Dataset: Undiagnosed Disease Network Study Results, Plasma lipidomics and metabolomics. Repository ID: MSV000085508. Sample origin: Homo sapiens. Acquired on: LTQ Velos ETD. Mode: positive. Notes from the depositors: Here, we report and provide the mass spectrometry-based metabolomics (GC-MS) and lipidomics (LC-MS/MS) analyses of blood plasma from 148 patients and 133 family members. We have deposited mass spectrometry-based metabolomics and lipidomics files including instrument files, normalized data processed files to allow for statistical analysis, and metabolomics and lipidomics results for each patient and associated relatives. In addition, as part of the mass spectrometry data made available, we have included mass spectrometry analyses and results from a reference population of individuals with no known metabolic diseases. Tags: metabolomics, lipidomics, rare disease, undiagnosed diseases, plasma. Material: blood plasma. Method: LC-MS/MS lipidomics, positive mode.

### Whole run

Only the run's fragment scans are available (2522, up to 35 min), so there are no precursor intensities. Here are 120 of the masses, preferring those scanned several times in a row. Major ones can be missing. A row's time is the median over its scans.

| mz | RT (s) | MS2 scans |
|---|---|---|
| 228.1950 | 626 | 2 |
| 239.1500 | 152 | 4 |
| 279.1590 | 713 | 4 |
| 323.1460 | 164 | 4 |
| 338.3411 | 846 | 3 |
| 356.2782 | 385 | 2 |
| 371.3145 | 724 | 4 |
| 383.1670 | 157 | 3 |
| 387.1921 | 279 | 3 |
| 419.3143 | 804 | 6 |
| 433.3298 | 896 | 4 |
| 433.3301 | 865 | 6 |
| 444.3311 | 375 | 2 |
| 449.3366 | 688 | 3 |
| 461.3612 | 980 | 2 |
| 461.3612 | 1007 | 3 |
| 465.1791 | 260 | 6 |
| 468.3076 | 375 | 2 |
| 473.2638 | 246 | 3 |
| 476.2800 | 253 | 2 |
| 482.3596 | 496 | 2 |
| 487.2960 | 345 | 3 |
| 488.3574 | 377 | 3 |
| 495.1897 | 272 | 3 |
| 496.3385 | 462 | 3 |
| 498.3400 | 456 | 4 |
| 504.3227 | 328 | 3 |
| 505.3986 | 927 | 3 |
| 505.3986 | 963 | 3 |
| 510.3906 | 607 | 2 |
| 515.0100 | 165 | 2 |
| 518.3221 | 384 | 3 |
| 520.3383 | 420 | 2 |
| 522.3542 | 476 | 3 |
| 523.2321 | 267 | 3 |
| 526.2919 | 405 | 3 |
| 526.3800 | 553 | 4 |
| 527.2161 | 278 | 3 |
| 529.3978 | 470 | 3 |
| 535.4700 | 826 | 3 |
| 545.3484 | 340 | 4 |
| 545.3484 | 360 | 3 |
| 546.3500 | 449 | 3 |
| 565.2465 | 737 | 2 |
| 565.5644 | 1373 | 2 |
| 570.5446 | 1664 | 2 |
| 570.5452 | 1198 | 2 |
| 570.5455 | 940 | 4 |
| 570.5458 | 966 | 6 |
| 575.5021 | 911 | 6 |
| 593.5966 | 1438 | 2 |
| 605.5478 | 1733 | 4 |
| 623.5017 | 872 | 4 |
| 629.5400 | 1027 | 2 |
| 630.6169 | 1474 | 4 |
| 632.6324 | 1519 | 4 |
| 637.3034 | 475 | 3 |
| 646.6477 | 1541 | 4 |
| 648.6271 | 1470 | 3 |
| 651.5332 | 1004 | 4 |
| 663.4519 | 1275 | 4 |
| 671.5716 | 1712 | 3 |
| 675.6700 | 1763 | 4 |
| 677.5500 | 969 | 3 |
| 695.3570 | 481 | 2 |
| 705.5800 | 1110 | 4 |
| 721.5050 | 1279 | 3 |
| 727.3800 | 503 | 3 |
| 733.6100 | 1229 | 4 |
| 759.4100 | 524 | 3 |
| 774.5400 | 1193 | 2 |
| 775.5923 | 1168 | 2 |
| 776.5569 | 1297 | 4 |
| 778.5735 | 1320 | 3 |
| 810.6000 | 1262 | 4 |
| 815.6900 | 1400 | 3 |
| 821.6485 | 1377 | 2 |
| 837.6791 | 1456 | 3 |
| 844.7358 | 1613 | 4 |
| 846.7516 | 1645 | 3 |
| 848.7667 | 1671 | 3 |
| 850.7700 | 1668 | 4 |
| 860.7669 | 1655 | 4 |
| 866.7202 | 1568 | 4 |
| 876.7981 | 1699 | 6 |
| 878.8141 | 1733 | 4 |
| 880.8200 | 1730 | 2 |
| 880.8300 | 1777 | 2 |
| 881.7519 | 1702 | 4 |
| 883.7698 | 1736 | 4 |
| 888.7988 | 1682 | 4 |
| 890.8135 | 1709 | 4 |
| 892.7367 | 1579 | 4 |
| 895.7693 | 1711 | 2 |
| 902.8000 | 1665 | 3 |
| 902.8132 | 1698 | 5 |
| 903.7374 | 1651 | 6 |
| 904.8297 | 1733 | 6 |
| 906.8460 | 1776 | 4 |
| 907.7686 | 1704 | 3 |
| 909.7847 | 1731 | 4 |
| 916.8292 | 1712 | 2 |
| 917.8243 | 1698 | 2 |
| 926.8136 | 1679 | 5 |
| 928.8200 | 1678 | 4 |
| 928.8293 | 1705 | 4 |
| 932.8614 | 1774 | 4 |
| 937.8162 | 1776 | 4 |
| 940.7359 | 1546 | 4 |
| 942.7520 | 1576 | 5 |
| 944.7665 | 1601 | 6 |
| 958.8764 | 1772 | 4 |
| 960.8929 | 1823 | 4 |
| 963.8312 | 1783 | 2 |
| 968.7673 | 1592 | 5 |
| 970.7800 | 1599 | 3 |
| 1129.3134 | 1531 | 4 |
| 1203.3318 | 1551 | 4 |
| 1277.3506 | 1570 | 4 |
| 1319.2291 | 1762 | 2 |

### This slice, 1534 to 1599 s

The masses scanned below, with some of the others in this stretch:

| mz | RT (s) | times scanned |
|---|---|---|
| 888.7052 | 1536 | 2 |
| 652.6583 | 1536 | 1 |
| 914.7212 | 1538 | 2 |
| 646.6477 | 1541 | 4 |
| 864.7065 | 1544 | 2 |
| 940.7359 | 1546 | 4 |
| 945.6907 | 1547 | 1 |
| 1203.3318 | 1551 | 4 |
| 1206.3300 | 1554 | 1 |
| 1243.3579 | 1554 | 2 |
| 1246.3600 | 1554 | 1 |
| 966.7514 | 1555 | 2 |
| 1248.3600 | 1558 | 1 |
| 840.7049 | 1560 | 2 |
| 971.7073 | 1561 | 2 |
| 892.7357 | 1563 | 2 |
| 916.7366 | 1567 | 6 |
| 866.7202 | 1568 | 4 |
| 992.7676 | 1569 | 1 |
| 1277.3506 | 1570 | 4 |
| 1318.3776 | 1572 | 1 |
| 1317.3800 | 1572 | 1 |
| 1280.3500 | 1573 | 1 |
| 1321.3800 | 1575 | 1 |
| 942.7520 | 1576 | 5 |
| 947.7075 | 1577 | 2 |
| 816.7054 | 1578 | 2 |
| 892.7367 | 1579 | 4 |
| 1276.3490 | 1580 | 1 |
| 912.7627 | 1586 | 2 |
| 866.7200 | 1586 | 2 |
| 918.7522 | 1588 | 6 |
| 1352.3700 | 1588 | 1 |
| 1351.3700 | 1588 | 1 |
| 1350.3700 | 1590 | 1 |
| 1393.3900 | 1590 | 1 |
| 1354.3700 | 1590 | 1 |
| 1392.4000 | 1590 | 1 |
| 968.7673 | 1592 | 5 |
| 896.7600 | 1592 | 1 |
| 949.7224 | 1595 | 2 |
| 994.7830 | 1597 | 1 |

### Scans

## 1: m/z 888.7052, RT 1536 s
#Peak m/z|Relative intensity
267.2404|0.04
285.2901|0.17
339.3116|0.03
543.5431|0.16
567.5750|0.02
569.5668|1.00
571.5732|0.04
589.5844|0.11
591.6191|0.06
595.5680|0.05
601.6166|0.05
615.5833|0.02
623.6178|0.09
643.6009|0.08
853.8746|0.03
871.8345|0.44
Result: Likely formula C57H90O6 ([M+NH4]+, ion C57H94NO6+). Likely class: Glycerolipids. A better scan would help confirm this.
Peaks:
  569.5668 = C40H73O+
  643.6009 = C43H79O3+

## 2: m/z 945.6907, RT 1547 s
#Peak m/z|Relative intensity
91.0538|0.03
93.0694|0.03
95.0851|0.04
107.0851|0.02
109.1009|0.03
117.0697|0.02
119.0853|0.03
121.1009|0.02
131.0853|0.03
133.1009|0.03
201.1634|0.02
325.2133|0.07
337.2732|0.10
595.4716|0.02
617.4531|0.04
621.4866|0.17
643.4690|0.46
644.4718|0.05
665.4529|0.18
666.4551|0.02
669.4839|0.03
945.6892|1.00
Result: Tentative composition C61H94NaO6+.
Peaks:
  91.0538 = C7H7+
  93.0694 = C7H9+
  95.0851 = C7H11+
  107.0851 = C8H11+
  109.1009 = C8H13+
  117.0697 = C9H9+
  119.0853 = C9H11+
  121.1009 = C9H13+
  131.0853 = C10H11+
  133.1009 = C10H13+
  201.1634 = C15H21+
  325.2133 = C20H30NaO2+
  337.2732 = C21H37O3+
  595.4716 = C39H63O4+
  945.6892 = C61H94NaO6+ (precursor)

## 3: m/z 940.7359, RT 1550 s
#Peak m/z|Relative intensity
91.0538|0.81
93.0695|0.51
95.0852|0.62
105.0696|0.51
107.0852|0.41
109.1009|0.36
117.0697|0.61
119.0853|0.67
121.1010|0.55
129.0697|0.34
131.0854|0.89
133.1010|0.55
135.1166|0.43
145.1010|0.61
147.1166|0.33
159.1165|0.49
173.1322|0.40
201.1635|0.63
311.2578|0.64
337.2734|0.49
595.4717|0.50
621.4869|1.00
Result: C61H94O6, seen as [M+NH4]+: TG 58:12.
Peaks:
  91.0538 = C7H7+
  93.0695 = C7H9+
  95.0852 = C7H11+
  105.0696 = C8H9+
  107.0852 = C8H11+
  109.1009 = C8H13+
  117.0697 = C9H9+
  119.0853 = C9H11+
  121.1010 = C9H13+
  129.0697 = C10H9+
  131.0854 = C10H11+
  133.1010 = C10H13+
  135.1166 = C10H15+
  145.1010 = C11H13+
  147.1166 = C11H15+
  159.1165 = C12H15+
  173.1322 = C13H17+
  201.1635 = C15H21+
  311.2578 = C19H35O3+
  337.2734 = C21H37O3+
  595.4717 = C39H63O4+
  621.4869 = C41H65O4+

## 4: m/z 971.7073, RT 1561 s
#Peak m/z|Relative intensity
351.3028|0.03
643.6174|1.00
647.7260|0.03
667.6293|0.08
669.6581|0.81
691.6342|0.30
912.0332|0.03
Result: Likely formula C63H96O6 ([M+Na]+, ion C63H96NaO6+). Likely class: Glycerolipids. A better scan would help confirm this.
Peaks:
  643.6174 = C47H79+
  691.6342 = C46H84NaO2+

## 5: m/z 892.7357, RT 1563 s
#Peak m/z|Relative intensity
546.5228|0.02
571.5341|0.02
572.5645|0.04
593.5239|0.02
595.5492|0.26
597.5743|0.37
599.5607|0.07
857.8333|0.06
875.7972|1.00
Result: Tentative composition C57H98NO6+. Some main peaks are unassigned, so the spectrum may be mixed.

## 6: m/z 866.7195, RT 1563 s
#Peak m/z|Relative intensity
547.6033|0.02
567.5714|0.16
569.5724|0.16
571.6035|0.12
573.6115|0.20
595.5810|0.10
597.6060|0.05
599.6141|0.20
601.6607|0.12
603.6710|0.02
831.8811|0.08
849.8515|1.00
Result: Tentative composition C55H96NO6+. Some main peaks are unassigned, so the spectrum may be mixed.

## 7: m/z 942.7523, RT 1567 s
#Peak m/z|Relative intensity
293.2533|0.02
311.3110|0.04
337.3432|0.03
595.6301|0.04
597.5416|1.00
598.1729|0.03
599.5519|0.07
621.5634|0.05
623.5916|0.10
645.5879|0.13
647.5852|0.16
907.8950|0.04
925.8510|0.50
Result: Likely formula C61H96O6 ([M+NH4]+, ion C61H100NO6+). Likely class: Glycerolipids. A better scan would help confirm this.
Peaks:
  597.5416 = C37H73O5+
  599.5519 = C44H71+
  647.5852 = C41H77NO4+•

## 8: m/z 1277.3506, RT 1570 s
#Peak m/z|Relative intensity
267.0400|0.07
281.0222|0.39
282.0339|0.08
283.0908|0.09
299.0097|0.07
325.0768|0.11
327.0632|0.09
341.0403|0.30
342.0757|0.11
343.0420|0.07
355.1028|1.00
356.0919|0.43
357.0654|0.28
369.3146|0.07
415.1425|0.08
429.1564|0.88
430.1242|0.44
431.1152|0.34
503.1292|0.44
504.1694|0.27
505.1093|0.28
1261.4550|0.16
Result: Likely siloxane background ion. A better scan would help confirm this.

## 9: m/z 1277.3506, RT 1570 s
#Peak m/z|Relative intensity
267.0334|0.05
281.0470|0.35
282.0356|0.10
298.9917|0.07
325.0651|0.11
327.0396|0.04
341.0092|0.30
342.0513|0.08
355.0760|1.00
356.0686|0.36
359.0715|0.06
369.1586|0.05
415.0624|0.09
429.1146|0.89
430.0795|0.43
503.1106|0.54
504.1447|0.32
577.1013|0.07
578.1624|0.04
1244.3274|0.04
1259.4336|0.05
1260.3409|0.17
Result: Likely siloxane background ion. A better scan would help confirm this.

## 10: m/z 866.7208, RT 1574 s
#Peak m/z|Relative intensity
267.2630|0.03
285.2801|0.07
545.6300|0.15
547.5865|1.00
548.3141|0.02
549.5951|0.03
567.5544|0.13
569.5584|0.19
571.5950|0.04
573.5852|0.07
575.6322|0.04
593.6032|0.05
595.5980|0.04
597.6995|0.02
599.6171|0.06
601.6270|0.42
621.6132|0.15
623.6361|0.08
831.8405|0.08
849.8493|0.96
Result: Tentative composition C55H96NO6+.

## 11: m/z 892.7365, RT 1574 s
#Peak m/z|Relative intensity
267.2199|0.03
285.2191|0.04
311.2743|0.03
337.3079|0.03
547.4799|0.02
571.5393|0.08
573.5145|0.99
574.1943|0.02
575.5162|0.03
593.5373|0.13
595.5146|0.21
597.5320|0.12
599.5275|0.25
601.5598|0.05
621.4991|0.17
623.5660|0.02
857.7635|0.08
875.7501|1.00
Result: Tentative composition C57H98NO6+.

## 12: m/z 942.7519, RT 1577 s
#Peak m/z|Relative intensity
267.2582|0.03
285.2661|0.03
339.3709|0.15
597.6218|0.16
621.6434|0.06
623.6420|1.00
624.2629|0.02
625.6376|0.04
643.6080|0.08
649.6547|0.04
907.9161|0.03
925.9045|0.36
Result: Ion formula C61H100NO6+; adduct and structure open. A better scan would help confirm this.

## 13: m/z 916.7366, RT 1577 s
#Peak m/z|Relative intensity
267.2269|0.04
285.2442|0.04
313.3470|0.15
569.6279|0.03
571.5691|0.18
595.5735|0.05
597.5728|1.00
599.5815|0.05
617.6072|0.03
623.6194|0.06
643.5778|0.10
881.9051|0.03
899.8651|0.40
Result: Tentative composition C59H98NO6+.

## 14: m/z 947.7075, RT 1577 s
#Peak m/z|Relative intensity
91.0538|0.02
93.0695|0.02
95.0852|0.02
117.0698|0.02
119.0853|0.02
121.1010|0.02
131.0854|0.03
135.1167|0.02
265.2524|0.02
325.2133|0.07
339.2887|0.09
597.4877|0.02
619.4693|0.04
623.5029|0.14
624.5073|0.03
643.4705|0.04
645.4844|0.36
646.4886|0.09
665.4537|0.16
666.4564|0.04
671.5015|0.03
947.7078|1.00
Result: Comes out with scan 7, and together they fit one molecule, C61H96O6, as [M+NH4]+ there and [M+Na]+ here. So this ion is probably C61H96NaO6+.
Peaks:
  91.0538 = C7H7+
  93.0695 = C7H9+
  95.0852 = C7H11+
  117.0698 = C9H9+
  119.0853 = C9H11+
  121.1010 = C9H13+
  131.0854 = C10H11+
  135.1167 = C10H15+
  265.2524 = C18H33O+
  325.2133 = C20H30NaO2+
  339.2887 = C21H39O3+
  597.4877 = C39H65O4+
  623.5029 = C41H67O4+
  947.7078 = C61H96NaO6+ (precursor)

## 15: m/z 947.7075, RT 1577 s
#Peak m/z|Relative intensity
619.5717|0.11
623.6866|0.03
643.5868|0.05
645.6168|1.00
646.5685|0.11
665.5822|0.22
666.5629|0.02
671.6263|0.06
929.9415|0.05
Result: Comes out with scan 7, and the two masses fit one molecule, C61H96O6, as [M+NH4]+ there and [M+Na]+ here. The ion is then C61H96NaO6+.
Peaks:
  643.5868 = C39H79O6+
  646.5685 = C45H74O2+•
  665.5822 = C43H78NaO3+

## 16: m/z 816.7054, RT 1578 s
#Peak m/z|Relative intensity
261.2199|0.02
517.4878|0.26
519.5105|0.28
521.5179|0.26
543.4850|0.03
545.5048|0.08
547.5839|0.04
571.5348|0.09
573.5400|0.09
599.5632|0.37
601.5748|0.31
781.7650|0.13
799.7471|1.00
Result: Tentative composition C51H94NO6+.

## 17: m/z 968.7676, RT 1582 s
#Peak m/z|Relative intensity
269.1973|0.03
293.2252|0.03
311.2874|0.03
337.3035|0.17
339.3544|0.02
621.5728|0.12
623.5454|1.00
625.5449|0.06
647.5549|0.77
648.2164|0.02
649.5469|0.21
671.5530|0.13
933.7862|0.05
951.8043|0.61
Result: Tentative composition C63H102NO6+. A better scan would help confirm this.
Peaks:
  647.5549 = C48H71+

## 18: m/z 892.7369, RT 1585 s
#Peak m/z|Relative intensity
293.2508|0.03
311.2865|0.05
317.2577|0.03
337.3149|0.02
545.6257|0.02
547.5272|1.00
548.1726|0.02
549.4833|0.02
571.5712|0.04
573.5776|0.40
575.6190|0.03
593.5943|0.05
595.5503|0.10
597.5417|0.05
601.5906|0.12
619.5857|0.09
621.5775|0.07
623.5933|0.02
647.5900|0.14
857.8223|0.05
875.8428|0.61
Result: Tentative composition C57H98NO6+.

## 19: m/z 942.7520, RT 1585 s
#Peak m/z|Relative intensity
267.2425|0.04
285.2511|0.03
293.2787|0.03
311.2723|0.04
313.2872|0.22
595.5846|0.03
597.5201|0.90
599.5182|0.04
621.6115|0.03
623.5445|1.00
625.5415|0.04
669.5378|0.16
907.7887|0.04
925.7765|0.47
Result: Tentative composition C61H100NO6+.

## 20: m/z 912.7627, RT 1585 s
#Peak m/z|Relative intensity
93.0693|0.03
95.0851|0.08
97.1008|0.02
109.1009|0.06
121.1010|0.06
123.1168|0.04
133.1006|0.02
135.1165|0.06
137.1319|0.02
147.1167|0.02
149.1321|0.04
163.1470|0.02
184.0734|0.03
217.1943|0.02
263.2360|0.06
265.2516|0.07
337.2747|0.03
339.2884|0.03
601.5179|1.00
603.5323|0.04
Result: Tentative composition C57H102NO7+.
Peaks:
  95.0851 = C7H11+
  109.1009 = C8H13+
  121.1010 = C9H13+
  123.1168 = C9H15+
  135.1165 = C10H15+
  263.2360 = C18H31O+
  265.2516 = C18H33O+
  601.5179 = C39H69O4+

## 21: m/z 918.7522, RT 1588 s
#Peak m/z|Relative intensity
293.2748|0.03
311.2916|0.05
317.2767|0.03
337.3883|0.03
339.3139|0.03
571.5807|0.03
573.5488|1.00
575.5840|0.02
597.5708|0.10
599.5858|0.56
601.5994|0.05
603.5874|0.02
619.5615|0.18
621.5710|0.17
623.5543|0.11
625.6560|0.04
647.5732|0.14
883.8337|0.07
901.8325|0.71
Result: Tentative composition C59H100NO6+. Likely class: Glycerolipids.
Peaks:
  573.5488 = C38H71NO2+•
  623.5543 = C46H71+
  647.5732 = C45H75O2+

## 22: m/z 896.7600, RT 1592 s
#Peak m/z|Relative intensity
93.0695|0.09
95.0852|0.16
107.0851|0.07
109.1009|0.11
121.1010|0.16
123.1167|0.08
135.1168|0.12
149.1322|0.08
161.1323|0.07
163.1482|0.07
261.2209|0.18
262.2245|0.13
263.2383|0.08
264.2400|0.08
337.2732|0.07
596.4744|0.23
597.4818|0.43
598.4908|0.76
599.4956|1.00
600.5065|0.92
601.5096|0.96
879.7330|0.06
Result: Tentative composition C57H100NO6+. What was isolated is the M+2 isotope of that ion.

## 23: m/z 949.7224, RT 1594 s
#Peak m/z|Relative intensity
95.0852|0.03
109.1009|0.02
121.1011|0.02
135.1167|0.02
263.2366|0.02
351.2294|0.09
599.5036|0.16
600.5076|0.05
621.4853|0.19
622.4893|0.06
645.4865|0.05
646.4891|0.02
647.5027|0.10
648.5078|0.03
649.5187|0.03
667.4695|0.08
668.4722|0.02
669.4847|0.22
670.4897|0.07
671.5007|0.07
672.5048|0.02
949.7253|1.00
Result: Tentative composition C61H98NaO6+.
Peaks:
  95.0852 = C7H11+
  109.1009 = C8H13+
  121.1011 = C9H13+
  135.1167 = C10H15+
  263.2366 = C18H31O+
  351.2294 = C22H32NaO2+
  599.5036 = C39H67O4+
  647.5027 = C43H67O4+
  649.5187 = C43H69O4+
  949.7253 = C61H98NaO6+ (precursor)

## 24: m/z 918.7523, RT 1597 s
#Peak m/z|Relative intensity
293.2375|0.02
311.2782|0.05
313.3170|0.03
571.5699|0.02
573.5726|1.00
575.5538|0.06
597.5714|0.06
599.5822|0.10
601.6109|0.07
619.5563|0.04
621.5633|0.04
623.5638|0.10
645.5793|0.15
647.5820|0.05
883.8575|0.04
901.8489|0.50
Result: Tentative composition C59H100NO6+. A better scan would help confirm this.

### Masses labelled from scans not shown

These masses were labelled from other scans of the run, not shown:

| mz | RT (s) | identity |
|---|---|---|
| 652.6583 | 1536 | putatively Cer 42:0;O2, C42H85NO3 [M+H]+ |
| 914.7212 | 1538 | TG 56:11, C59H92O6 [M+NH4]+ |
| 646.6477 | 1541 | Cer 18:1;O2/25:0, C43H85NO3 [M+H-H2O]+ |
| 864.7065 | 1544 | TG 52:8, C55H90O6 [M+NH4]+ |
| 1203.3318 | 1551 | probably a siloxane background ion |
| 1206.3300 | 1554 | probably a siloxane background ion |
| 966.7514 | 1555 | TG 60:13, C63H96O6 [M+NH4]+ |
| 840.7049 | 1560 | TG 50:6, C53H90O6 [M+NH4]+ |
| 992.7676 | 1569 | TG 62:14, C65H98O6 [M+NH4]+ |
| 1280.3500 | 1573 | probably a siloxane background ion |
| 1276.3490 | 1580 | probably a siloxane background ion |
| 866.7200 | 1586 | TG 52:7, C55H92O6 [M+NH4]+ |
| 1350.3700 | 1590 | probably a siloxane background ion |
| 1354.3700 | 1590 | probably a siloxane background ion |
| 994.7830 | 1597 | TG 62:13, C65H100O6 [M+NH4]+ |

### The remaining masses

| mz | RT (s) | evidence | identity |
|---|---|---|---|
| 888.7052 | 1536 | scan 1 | probably C57H90O6 [M+NH4]+ |
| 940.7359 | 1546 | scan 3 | putatively TG 58:12, C61H94O6 [M+NH4]+ |
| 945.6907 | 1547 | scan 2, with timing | probably [M+Na]+ of the molecule that gives 940.7359 (putatively TG 58:12) |
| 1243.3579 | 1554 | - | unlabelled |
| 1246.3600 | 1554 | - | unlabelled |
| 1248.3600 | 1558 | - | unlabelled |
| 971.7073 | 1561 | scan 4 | probably C63H96O6 [M+Na]+ |
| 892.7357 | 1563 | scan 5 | tentatively C57H98NO6+ (the spectrum may be mixed) |
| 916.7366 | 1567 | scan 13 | tentatively C59H98NO6+ |
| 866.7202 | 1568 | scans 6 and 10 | tentatively C55H96NO6+ (the spectrum may be mixed) |
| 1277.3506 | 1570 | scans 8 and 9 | probably a siloxane background ion |
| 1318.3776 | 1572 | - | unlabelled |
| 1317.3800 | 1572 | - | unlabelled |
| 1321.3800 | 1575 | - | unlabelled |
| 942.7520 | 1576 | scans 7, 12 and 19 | probably C61H96O6 [M+NH4]+ |
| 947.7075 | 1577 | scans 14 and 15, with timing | probably [M+Na]+ of the molecule that gives 942.7520 (C61H96O6) |
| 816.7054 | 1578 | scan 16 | tentatively C51H94NO6+ |
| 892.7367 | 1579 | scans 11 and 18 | tentatively C57H98NO6+ |
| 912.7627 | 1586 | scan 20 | tentatively C57H102NO7+ |
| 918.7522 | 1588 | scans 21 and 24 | tentatively C59H100NO6+ |
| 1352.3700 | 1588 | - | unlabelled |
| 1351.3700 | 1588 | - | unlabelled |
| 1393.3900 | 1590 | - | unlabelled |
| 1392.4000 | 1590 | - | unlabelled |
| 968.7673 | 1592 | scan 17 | tentatively C63H102NO6+ |
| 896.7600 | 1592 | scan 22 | perhaps an isotope peak of C57H100NO6+ |
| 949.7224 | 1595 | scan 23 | tentatively C61H98NaO6+ |

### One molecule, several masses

- At 1546 s, 2 masses probably come from one molecule, putatively TG 58:12 (C61H94O6): 940.7359 [M+NH4]+ and 945.6907 [M+Na]+.
- At 1576 s, 2 masses probably come from one molecule, C61H96O6: 942.7520 [M+NH4]+ and 947.7075 [M+Na]+.